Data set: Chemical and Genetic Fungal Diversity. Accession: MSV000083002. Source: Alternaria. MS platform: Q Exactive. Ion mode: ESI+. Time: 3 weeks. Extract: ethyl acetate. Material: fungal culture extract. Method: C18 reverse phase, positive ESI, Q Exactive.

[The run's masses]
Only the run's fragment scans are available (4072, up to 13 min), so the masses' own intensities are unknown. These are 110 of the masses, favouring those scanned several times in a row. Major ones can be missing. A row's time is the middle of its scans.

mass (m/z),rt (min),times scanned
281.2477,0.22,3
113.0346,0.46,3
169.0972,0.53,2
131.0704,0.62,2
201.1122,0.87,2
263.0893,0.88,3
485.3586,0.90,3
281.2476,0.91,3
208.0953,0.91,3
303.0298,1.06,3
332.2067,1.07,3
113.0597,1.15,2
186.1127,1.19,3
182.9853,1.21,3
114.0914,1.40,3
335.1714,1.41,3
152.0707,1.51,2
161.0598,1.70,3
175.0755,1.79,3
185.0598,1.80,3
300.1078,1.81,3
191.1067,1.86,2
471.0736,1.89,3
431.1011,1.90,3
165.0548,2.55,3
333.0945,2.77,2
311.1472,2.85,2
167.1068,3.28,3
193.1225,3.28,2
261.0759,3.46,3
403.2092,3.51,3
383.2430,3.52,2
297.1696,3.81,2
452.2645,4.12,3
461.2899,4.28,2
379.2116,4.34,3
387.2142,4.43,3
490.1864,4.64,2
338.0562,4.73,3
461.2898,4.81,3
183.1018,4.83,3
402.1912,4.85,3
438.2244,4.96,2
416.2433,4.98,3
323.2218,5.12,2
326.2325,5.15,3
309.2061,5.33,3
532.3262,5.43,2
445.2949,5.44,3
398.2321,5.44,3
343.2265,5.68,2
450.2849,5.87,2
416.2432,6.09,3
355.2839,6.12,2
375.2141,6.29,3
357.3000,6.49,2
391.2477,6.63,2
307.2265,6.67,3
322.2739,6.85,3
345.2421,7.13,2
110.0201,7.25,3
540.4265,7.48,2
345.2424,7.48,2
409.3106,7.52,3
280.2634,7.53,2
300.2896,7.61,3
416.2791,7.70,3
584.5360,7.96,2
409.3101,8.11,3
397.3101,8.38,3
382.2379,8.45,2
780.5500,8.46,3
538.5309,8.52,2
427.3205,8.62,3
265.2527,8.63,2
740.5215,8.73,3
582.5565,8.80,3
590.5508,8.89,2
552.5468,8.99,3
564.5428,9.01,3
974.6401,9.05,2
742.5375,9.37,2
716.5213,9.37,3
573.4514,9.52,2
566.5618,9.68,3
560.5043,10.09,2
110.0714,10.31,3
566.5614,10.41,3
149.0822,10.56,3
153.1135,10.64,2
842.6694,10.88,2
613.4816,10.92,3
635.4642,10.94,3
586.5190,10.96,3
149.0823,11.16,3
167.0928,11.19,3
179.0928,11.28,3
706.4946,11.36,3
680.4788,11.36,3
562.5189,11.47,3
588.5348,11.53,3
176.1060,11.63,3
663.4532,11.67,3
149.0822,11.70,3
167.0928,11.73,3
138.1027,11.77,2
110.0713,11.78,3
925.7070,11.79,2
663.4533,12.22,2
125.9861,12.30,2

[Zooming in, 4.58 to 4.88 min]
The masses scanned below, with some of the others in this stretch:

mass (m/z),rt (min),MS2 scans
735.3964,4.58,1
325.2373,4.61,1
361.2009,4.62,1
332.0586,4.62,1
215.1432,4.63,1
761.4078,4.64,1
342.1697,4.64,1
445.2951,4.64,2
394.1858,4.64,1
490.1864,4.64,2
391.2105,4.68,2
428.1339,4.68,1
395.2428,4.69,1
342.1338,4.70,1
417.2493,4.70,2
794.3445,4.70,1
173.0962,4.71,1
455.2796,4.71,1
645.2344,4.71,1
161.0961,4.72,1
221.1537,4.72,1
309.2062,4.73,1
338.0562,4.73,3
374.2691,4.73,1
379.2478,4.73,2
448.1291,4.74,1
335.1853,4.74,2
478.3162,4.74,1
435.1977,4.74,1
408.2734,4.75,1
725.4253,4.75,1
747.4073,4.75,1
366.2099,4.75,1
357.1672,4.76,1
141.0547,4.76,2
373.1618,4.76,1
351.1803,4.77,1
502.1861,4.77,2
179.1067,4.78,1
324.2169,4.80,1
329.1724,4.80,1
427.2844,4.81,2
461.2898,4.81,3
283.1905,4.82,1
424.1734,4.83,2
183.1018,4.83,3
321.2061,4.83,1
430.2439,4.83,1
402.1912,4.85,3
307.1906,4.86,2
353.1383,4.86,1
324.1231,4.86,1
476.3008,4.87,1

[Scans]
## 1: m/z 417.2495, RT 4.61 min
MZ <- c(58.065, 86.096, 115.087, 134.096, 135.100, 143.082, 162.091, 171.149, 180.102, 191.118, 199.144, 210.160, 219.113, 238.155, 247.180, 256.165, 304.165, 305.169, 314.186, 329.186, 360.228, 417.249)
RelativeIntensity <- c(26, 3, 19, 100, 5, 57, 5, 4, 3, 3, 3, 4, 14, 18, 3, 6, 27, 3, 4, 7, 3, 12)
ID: Likely formula C22H32N4O4 ([M+H]+, ion C22H33N4O4+). Estimated probability 1.00.
Candidates for C22H32N4O4 [M+H]+, with the chance of each: CC(C)CC1N=C(O)C(C)N(C)C(=O)CN=C(O)C(Cc2ccccc2)N(C)C1=O: 0.14; CC(C)CC1NC(=O)C(Cc2ccccc2)N(C)C(=O)CNC(=O)C(C)N(C)C1=O (in silico): 0.03; none of these: 0.83
Peaks: 58.065 C3H8N+; 115.087 C5H11N2O+; 134.096 C9H12N+; 143.082 C6H11N2O2+; 162.091 C10H12NO+; 210.160 C11H20N3O+; 219.113 C12H15N2O2+; 238.155 C12H20N3O2+; 256.165 C12H22N3O3+; 304.165 C16H22N3O3+; 314.186 C18H24N3O2+; 329.186 C19H25N2O3+ (C3H8N2O lost); 417.249 C22H33N4O4+ precursor

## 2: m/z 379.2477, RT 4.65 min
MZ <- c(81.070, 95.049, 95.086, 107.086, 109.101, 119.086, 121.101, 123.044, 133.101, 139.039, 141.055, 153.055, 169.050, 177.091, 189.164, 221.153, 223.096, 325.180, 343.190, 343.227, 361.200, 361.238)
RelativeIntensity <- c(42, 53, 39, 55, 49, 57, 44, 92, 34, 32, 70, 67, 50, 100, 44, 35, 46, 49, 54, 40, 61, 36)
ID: Likely formula C22H34O5 ([M+H]+, ion C22H35O5+). Estimated probability 0.93.
Peaks: 81.070 C6H9+; 95.049 C6H7O+; 95.086 C7H11+; 107.086 C8H11+; 109.101 C8H13+; 119.086 C9H11+; 123.044 C7H7O2+; 133.101 C10H13+; 139.039 C7H7O3+; 141.055 C7H9O3+; 153.055 C8H9O3+; 169.050 C8H9O4+; 177.091 C11H13O2+; 189.164 C14H21+; 221.153 C14H21O2+; 343.227 C22H31O3+ (2 H2O lost); 361.238 C22H33O4+ (H2O lost)

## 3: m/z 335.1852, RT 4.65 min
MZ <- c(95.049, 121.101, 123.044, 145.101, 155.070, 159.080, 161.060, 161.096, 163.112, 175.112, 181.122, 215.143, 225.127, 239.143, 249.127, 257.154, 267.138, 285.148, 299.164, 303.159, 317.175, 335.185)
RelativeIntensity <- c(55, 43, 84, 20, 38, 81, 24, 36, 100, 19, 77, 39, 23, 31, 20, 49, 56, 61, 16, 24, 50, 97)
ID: Composition C19H27O5+; not identified further. Estimated probability 1.00.
Peaks: 95.049 C6H7O+; 123.044 C7H7O2+; 145.101 C11H13+; 155.070 C8H11O3+; 159.080 C11H11O+; 161.060 C10H9O2+; 161.096 C11H13O+; 163.112 C11H15O+; 175.112 C12H15O+; 181.122 C11H17O2+; 215.143 C15H19O+; 225.127 C16H17O+; 239.143 C17H19O+; 249.127 C18H17O+; 257.154 C17H21O2+ (C2H6O3 lost); 267.138 C18H19O2+; 285.148 C18H21O3+; 299.164 C19H23O3+ (2 H2O lost); 303.159 C18H23O4+ (CH4O lost); 317.175 C19H25O4+ (H2O lost); 335.185 C19H27O5+ precursor

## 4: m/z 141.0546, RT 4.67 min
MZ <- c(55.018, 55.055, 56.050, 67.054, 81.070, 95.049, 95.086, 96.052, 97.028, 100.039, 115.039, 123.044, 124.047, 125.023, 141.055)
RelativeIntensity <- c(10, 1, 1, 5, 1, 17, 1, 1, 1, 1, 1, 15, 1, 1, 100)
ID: Composition C7H9O3+; not identified further. Estimated probability 1.00.
Peaks: 55.018 C3H3O+ (C4H6O2 lost); 55.055 C4H7+ (C3H2O3 lost); 67.054 C5H7+ (C2H2O3 lost); 95.049 C6H7O+ (CH2O2 lost); 97.028 C5H5O2+ (C2H4O lost); 115.039 C5H7O3+ (C2H2 lost); 123.044 C7H7O2+ (H2O lost); 141.055 C7H9O3+ precursor

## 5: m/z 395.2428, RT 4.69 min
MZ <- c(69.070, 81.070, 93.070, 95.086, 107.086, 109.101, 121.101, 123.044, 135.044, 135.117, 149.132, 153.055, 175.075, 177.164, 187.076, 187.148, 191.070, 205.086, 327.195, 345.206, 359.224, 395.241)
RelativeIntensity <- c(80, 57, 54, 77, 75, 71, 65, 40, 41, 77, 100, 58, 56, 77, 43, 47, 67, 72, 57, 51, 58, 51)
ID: Composition C22H35O6+; not identified further. Estimated probability 0.98.
Peaks: 69.070 C5H9+; 81.070 C6H9+; 93.070 C7H9+; 95.086 C7H11+; 107.086 C8H11+; 109.101 C8H13+; 123.044 C7H7O2+; 135.044 C8H7O2+; 135.117 C10H15+; 149.132 C11H17+; 153.055 C8H9O3+; 175.075 C11H11O2+; 177.164 C13H21+; 187.076 C12H11O2+; 187.148 C14H19+; 191.070 C11H11O3+; 205.086 C12H13O3+; 327.195 C21H27O3+; 345.206 C21H29O4+; 395.241 C22H35O6+ precursor

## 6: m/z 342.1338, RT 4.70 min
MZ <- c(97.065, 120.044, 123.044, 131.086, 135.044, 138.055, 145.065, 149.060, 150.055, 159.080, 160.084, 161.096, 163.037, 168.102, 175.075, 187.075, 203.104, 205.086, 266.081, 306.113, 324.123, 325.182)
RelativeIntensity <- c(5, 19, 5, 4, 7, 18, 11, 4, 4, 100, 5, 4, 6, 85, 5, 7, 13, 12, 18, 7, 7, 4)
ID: Tentative composition C19H20NO5+. Estimated probability 0.68.
Peaks: 97.065 C6H9O+; 120.044 C7H6NO+; 123.044 C7H7O2+; 135.044 C8H7O2+; 138.055 C7H8NO2+; 145.065 C10H9O+; 149.060 C9H9O2+; 150.055 C8H8NO2+; 159.080 C11H11O+; 161.096 C11H13O+; 168.102 C9H14NO2+; 175.075 C11H11O2+; 187.075 C12H11O2+; 205.086 C12H13O3+; 266.081 C16H12NO3+ (C3H8O2 lost); 306.113 C19H16NO3+ (2 H2O lost); 324.123 C19H18NO4+ (H2O lost)

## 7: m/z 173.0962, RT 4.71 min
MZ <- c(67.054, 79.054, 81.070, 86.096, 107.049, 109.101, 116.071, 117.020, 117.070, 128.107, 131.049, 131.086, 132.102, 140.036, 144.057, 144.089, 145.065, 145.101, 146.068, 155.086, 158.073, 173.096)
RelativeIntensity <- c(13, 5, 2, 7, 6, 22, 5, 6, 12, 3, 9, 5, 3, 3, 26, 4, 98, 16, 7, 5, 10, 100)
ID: Composition C12H13O+; not identified further. Estimated probability 1.00.
Peaks: 67.054 C5H7+; 79.054 C6H7+ (C6H6O lost); 107.049 C7H7O+ (C5H6 lost); 117.070 C9H9+ (C3H4O lost); 131.049 C9H7O+ (C3H6 lost); 131.086 C10H11+ (C2H2O lost); 144.057 C10H8O+•; 145.065 C10H9O+ (C2H4 lost); 145.101 C11H13+ (CO lost); 155.086 C12H11+ (H2O lost); 158.073 C11H10O+•; 173.096 C12H13O+ precursor

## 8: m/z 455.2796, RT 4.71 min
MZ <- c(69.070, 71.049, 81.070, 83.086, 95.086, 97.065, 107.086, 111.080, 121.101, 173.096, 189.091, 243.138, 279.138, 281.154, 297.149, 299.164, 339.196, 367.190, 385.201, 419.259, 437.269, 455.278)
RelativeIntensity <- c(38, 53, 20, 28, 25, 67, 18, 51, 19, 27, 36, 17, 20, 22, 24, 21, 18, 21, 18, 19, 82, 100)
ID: Composition C28H39O5+; not identified further. Estimated probability 0.99.
Peaks: 69.070 C5H9+; 71.049 C4H7O+; 81.070 C6H9+; 83.086 C6H11+; 95.086 C7H11+; 97.065 C6H9O+; 107.086 C8H11+; 111.080 C7H11O+; 173.096 C12H13O+; 189.091 C12H13O2+; 243.138 C16H19O2+; 279.138 C19H19O2+; 281.154 C19H21O2+; 297.149 C19H21O3+; 299.164 C19H23O3+; 339.196 C22H27O3+; 367.190 C23H27O4+ (C5H12O lost); 385.201 C23H29O5+ (C5H10 lost); 419.259 C28H35O3+ (2 H2O lost); 437.269 C28H37O4+ (H2O lost); 455.278 C28H39O5+ precursor

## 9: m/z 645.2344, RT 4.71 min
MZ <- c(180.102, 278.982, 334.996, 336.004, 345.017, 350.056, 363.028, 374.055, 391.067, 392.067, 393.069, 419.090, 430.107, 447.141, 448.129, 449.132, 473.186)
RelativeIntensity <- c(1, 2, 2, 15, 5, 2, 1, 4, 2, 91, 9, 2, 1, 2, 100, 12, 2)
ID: Tentative composition C33H39O13+. The selected precursor is its M+2 isotope peak.

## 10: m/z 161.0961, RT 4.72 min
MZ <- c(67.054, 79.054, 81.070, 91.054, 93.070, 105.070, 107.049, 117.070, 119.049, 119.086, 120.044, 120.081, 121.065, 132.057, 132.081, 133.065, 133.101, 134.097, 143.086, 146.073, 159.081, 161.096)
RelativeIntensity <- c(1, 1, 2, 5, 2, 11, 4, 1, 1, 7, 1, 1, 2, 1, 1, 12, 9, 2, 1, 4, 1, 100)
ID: Composition C11H13O+; not identified further. Estimated probability 1.00.
Peaks: 67.054 C5H7+ (C6H6O lost); 79.054 C6H7+ (C5H6O lost); 81.070 C6H9+ (C5H4O lost); 91.054 C7H7+ (C4H6O lost); 93.070 C7H9+ (C4H4O lost); 105.070 C8H9+ (C3H4O lost); 107.049 C7H7O+ (C4H6 lost); 117.070 C9H9+ (C2H4O lost); 119.049 C8H7O+ (C3H6 lost); 119.086 C9H11+ (C2H2O lost); 121.065 C8H9O+ (C3H4 lost); 132.057 C9H8O+•; 133.065 C9H9O+ (C2H4 lost); 133.101 C10H13+ (CO lost); 143.086 C11H11+ (H2O lost); 146.073 C10H10O+•; 161.096 C11H13O+ precursor

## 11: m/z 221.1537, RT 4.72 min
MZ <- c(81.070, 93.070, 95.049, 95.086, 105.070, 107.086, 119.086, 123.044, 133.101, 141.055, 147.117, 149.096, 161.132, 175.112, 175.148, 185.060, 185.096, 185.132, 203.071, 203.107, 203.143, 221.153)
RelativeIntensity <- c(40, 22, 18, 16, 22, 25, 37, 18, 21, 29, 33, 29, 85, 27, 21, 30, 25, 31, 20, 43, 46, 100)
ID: Composition C14H21O2+; not identified further. Estimated probability 1.00.
Peaks: 81.070 C6H9+; 93.070 C7H9+; 95.049 C6H7O+; 95.086 C7H11+; 105.070 C8H9+; 107.086 C8H11+; 119.086 C9H11+; 123.044 C7H7O2+ (C7H14 lost); 133.101 C10H13+ (C4H8O2 lost); 147.117 C11H15+ (C3H6O2 lost); 149.096 C10H13O+ (C4H8O lost); 161.132 C12H17+ (C2H4O2 lost); 175.112 C12H15O+ (C2H6O lost); 175.148 C13H19+ (CH2O2 lost); 185.132 C14H17+ (2 H2O lost); 203.143 C14H19O+ (H2O lost); 221.153 C14H21O2+ precursor

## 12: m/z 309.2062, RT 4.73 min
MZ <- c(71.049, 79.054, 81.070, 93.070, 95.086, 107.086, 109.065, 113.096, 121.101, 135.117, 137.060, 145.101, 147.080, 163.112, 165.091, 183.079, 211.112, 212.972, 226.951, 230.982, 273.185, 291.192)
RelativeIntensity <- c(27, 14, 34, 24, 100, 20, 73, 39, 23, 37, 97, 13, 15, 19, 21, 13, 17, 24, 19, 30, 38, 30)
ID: Composition C18H29O4+; not identified further. Estimated probability 0.99.
Peaks: 71.049 C4H7O+; 79.054 C6H7+; 81.070 C6H9+; 93.070 C7H9+; 95.086 C7H11+; 107.086 C8H11+; 109.065 C7H9O+; 113.096 C7H13O+; 135.117 C10H15+; 137.060 C8H9O2+; 145.101 C11H13+; 147.080 C10H11O+; 163.112 C11H15O+; 165.091 C10H13O2+; 211.112 C15H15O+; 273.185 C18H25O2+ (2 H2O lost)

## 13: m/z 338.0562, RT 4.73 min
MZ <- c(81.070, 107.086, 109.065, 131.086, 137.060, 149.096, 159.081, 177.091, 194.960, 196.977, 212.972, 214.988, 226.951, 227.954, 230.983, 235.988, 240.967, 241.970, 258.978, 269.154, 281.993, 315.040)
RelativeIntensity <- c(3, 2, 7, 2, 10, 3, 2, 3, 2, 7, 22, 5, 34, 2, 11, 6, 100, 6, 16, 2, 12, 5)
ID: Likely inorganic or metal-containing ion. Estimated probability 0.80.

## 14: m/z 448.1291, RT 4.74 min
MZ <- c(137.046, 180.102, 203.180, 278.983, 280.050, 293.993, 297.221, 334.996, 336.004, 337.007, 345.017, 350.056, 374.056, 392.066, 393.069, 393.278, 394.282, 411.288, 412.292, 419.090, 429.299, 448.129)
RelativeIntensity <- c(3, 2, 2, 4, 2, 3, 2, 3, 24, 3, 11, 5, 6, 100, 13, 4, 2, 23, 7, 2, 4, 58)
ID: Likely metal adduct ion. Estimated probability 0.50.

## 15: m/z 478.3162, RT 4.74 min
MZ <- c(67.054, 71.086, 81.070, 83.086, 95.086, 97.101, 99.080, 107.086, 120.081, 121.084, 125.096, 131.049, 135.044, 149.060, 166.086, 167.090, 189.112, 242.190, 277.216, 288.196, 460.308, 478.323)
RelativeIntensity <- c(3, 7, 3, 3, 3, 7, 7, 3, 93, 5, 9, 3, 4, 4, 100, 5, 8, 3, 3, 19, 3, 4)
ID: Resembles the [M+H]+ spectrum of 3-hydroxyhexadecanoyl phenylalanine (CCCCCCCCCCCCCC(O)CC(=O)NC(Cc1ccccc1)C(=O)O, m/z 420.3108); the precursor differs by +C2H2O2. So [M+H]+ of C27H43NO6. Treat the relationship as a lead only.
Peaks: 67.054 C5H7+; 71.086 C5H11+; 81.070 C6H9+; 83.086 C6H11+; 95.086 C7H11+; 97.101 C7H13+; 120.081 C8H10N+; 131.049 C9H7O+; 149.060 C9H9O2+; 166.086 C9H12NO2+; 277.216 C18H29O2+

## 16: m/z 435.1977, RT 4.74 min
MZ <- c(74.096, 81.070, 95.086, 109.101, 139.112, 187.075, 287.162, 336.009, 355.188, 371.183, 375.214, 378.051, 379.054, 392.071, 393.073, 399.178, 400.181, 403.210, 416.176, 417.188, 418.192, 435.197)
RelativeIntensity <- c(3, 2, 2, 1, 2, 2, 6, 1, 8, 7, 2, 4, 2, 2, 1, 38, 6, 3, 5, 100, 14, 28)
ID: Likely formula C21H32O8 ([M+Na]+, ion C21H32NaO8+). Estimated probability 0.96.
Peaks: 287.162 C16H24NaO3+; 355.188 C20H28NaO4+ (CH4O4 lost); 371.183 C20H28NaO5+ (CH2O2 + H2O lost); 417.188 C21H30NaO7+ (H2O lost); 435.197 C21H32NaO8+ precursor

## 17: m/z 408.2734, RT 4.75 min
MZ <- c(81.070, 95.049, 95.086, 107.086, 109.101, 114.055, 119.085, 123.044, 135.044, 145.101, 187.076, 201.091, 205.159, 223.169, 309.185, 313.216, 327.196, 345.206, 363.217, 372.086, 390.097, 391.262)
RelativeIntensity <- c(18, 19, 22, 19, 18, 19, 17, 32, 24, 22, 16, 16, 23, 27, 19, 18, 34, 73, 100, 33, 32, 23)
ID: Likely formula C23H34O5 ([M+NH4]+, ion C23H38NO5+). Estimated probability 0.91.
Peaks: 81.070 C6H9+; 95.049 C6H7O+; 95.086 C7H11+; 107.086 C8H11+; 109.101 C8H13+; 119.085 C9H11+; 123.044 C7H7O2+; 135.044 C8H7O2+; 145.101 C11H13+; 187.076 C12H11O2+; 201.091 C13H13O2+; 205.159 C14H21O+; 223.169 C14H23O2+; 309.185 C21H25O2+; 313.216 C21H29O2+; 327.196 C21H27O3+; 345.206 C21H29O4+; 363.217 C21H31O5+ (C2H7N lost)

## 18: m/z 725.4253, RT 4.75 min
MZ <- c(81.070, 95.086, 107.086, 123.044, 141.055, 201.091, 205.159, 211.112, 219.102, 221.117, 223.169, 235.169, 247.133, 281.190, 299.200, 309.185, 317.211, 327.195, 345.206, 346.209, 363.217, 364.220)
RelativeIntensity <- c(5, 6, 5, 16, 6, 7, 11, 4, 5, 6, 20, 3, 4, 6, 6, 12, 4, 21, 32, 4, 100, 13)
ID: Composition C42H61O10+; not identified further. Estimated probability 0.92.
Peaks: 81.070 C6H9+; 95.086 C7H11+; 107.086 C8H11+; 123.044 C7H7O2+; 141.055 C7H9O3+; 201.091 C13H13O2+; 205.159 C14H21O+; 211.112 C15H15O+; 219.102 C13H15O3+; 221.117 C13H17O3+; 223.169 C14H23O2+; 247.133 C15H19O3+; 281.190 C20H25O+; 299.200 C20H27O2+; 309.185 C21H25O2+; 317.211 C20H29O3+; 327.195 C21H27O3+; 345.206 C21H29O4+; 363.217 C21H31O5+

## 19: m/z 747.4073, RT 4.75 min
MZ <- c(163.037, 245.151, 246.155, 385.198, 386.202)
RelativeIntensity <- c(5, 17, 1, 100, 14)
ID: Composition C42H60NaO10+; not identified further. Estimated probability 0.97.
Peaks: 163.037 C7H8NaO3+; 245.151 C14H22NaO2+; 385.198 C21H30NaO5+

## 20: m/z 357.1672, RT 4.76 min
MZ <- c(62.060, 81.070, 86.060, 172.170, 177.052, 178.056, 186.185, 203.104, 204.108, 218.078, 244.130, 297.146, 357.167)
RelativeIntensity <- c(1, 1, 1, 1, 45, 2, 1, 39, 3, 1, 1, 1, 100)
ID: Likely formula C19H26O5 ([M+Na]+, ion C19H26NaO5+). Estimated probability 0.92.
Peaks: 177.052 C8H10NaO3+; 203.104 C11H16NaO2+; 357.167 C19H26NaO5+ precursor

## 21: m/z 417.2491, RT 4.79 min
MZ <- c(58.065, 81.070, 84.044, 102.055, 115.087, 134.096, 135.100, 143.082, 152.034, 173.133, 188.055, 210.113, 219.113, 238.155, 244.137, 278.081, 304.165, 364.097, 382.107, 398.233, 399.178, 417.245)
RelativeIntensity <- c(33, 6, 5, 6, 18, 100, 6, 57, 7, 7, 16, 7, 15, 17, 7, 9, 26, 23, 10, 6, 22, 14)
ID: Likely formula C22H32N4O4 ([M+H]+, ion C22H33N4O4+). Estimated probability 0.94.
Candidates for C22H32N4O4 [M+H]+, with the chance of each: CC(C)CC1N=C(O)C(C)N(C)C(=O)CN=C(O)C(Cc2ccccc2)N(C)C1=O: 0.14; CC(C)CC1NC(=O)C(Cc2ccccc2)N(C)C(=O)CNC(=O)C(C)N(C)C1=O (in silico): 0.03; none of these: 0.83
Peaks: 58.065 C3H8N+; 81.070 C6H9+; 84.044 C4H6NO+; 102.055 C4H8NO2+; 115.087 C5H11N2O+; 134.096 C9H12N+; 143.082 C6H11N2O2+; 152.034 C7H6NO3+; 173.133 C13H17+; 210.113 C11H16NO3+; 219.113 C12H15N2O2+; 238.155 C12H20N3O2+; 304.165 C16H22N3O3+; 417.245 C22H33N4O4+ precursor

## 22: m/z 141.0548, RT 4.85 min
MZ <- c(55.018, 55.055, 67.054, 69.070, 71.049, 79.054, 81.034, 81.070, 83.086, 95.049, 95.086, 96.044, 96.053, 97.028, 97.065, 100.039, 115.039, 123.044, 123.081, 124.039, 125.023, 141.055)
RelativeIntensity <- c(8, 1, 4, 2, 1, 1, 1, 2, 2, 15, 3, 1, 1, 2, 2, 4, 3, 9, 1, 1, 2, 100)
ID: Composition C7H9O3+; not identified further. Estimated probability 1.00.
Peaks: 55.018 C3H3O+ (C4H6O2 lost); 55.055 C4H7+ (C3H2O3 lost); 67.054 C5H7+ (C2H2O3 lost); 69.070 C5H9+ (C2O3 lost); 71.049 C4H7O+ (C3H2O2 lost); 79.054 C6H7+ (CH2O3 lost); 81.034 C5H5O+ (C2H4O2 lost); 95.049 C6H7O+ (CH2O2 lost); 97.028 C5H5O2+ (C2H4O lost); 97.065 C6H9O+ (CO2 lost); 115.039 C5H7O3+ (C2H2 lost); 123.044 C7H7O2+ (H2O lost); 125.023 C6H5O3+ (CH4 lost); 141.055 C7H9O3+ precursor

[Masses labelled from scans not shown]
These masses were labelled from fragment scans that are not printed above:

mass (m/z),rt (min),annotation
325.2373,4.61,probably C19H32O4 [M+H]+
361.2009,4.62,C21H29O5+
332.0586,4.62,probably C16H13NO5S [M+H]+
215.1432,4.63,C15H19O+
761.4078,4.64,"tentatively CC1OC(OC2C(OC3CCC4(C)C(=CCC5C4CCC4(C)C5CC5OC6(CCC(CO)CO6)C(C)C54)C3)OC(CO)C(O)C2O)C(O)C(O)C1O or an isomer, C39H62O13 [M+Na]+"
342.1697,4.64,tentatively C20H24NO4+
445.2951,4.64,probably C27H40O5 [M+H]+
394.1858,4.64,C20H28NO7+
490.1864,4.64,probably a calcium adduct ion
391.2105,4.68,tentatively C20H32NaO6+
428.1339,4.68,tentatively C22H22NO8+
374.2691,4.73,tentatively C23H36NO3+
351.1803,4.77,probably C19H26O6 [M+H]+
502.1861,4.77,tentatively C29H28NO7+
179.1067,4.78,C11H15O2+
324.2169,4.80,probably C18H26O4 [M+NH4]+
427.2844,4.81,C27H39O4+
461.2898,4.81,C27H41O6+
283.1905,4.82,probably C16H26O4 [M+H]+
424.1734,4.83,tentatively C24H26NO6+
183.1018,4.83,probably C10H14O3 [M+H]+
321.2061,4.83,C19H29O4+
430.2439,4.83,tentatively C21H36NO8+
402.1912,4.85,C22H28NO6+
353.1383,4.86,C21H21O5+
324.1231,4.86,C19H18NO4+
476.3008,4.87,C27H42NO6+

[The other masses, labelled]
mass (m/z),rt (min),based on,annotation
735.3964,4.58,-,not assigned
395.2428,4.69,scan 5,C22H35O6+
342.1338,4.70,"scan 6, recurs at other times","tentatively C19H20NO5+ (perhaps background, or a peak's tail)"
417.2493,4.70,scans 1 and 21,probably C22H32N4O4 [M+H]+
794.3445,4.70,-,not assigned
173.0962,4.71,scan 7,C12H13O+
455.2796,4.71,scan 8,C28H39O5+
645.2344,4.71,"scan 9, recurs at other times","perhaps an isotope peak of C33H39O13+ (perhaps background, or a peak's tail)"
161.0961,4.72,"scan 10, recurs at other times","C11H13O+ (perhaps background, or a peak's tail)"
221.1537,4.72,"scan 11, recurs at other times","C14H21O2+ (perhaps background, or a peak's tail)"
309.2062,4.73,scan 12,C18H29O4+
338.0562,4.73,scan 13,probably an inorganic or metal-containing ion
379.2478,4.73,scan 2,probably C22H34O5 [M+H]+
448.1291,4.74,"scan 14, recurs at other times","probably a metal adduct ion (perhaps background, or a peak's tail)"
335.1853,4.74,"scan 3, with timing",probably [M+H]+ of the molecule that gives 357.1672 (C19H26O5)
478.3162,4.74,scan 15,probably C27H43NO6 [M+H]+
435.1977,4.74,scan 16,probably C21H32O8 [M+Na]+
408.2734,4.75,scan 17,probably C23H34O5 [M+NH4]+
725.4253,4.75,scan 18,C42H61O10+
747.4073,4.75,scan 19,C42H60NaO10+
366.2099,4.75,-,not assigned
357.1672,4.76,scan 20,probably C19H26O5 [M+Na]+
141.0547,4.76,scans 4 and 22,C7H9O3+
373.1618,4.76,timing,probably [M+Na]+ of the molecule that gives 351.1803 (C19H26O6)
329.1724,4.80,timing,probably [M+Na]+ of the molecule that gives 324.2169 (C18H26O4)
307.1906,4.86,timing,probably [M+H]+ of the molecule that gives 324.2169 (C18H26O4)

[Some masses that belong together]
- At 4.76 min, 2 masses probably come from one molecule, C19H26O5: 357.1672 [M+Na]+ and 335.1853 [M+H]+.
- At 4.77 min, 2 masses probably come from one molecule, C19H26O6: 351.1803 [M+H]+ and 373.1618 [M+Na]+.
- At 4.80 min, 3 masses probably come from one molecule, C18H26O4: 324.2169 [M+NH4]+, 307.1906 [M+H]+ and 329.1724 [M+Na]+.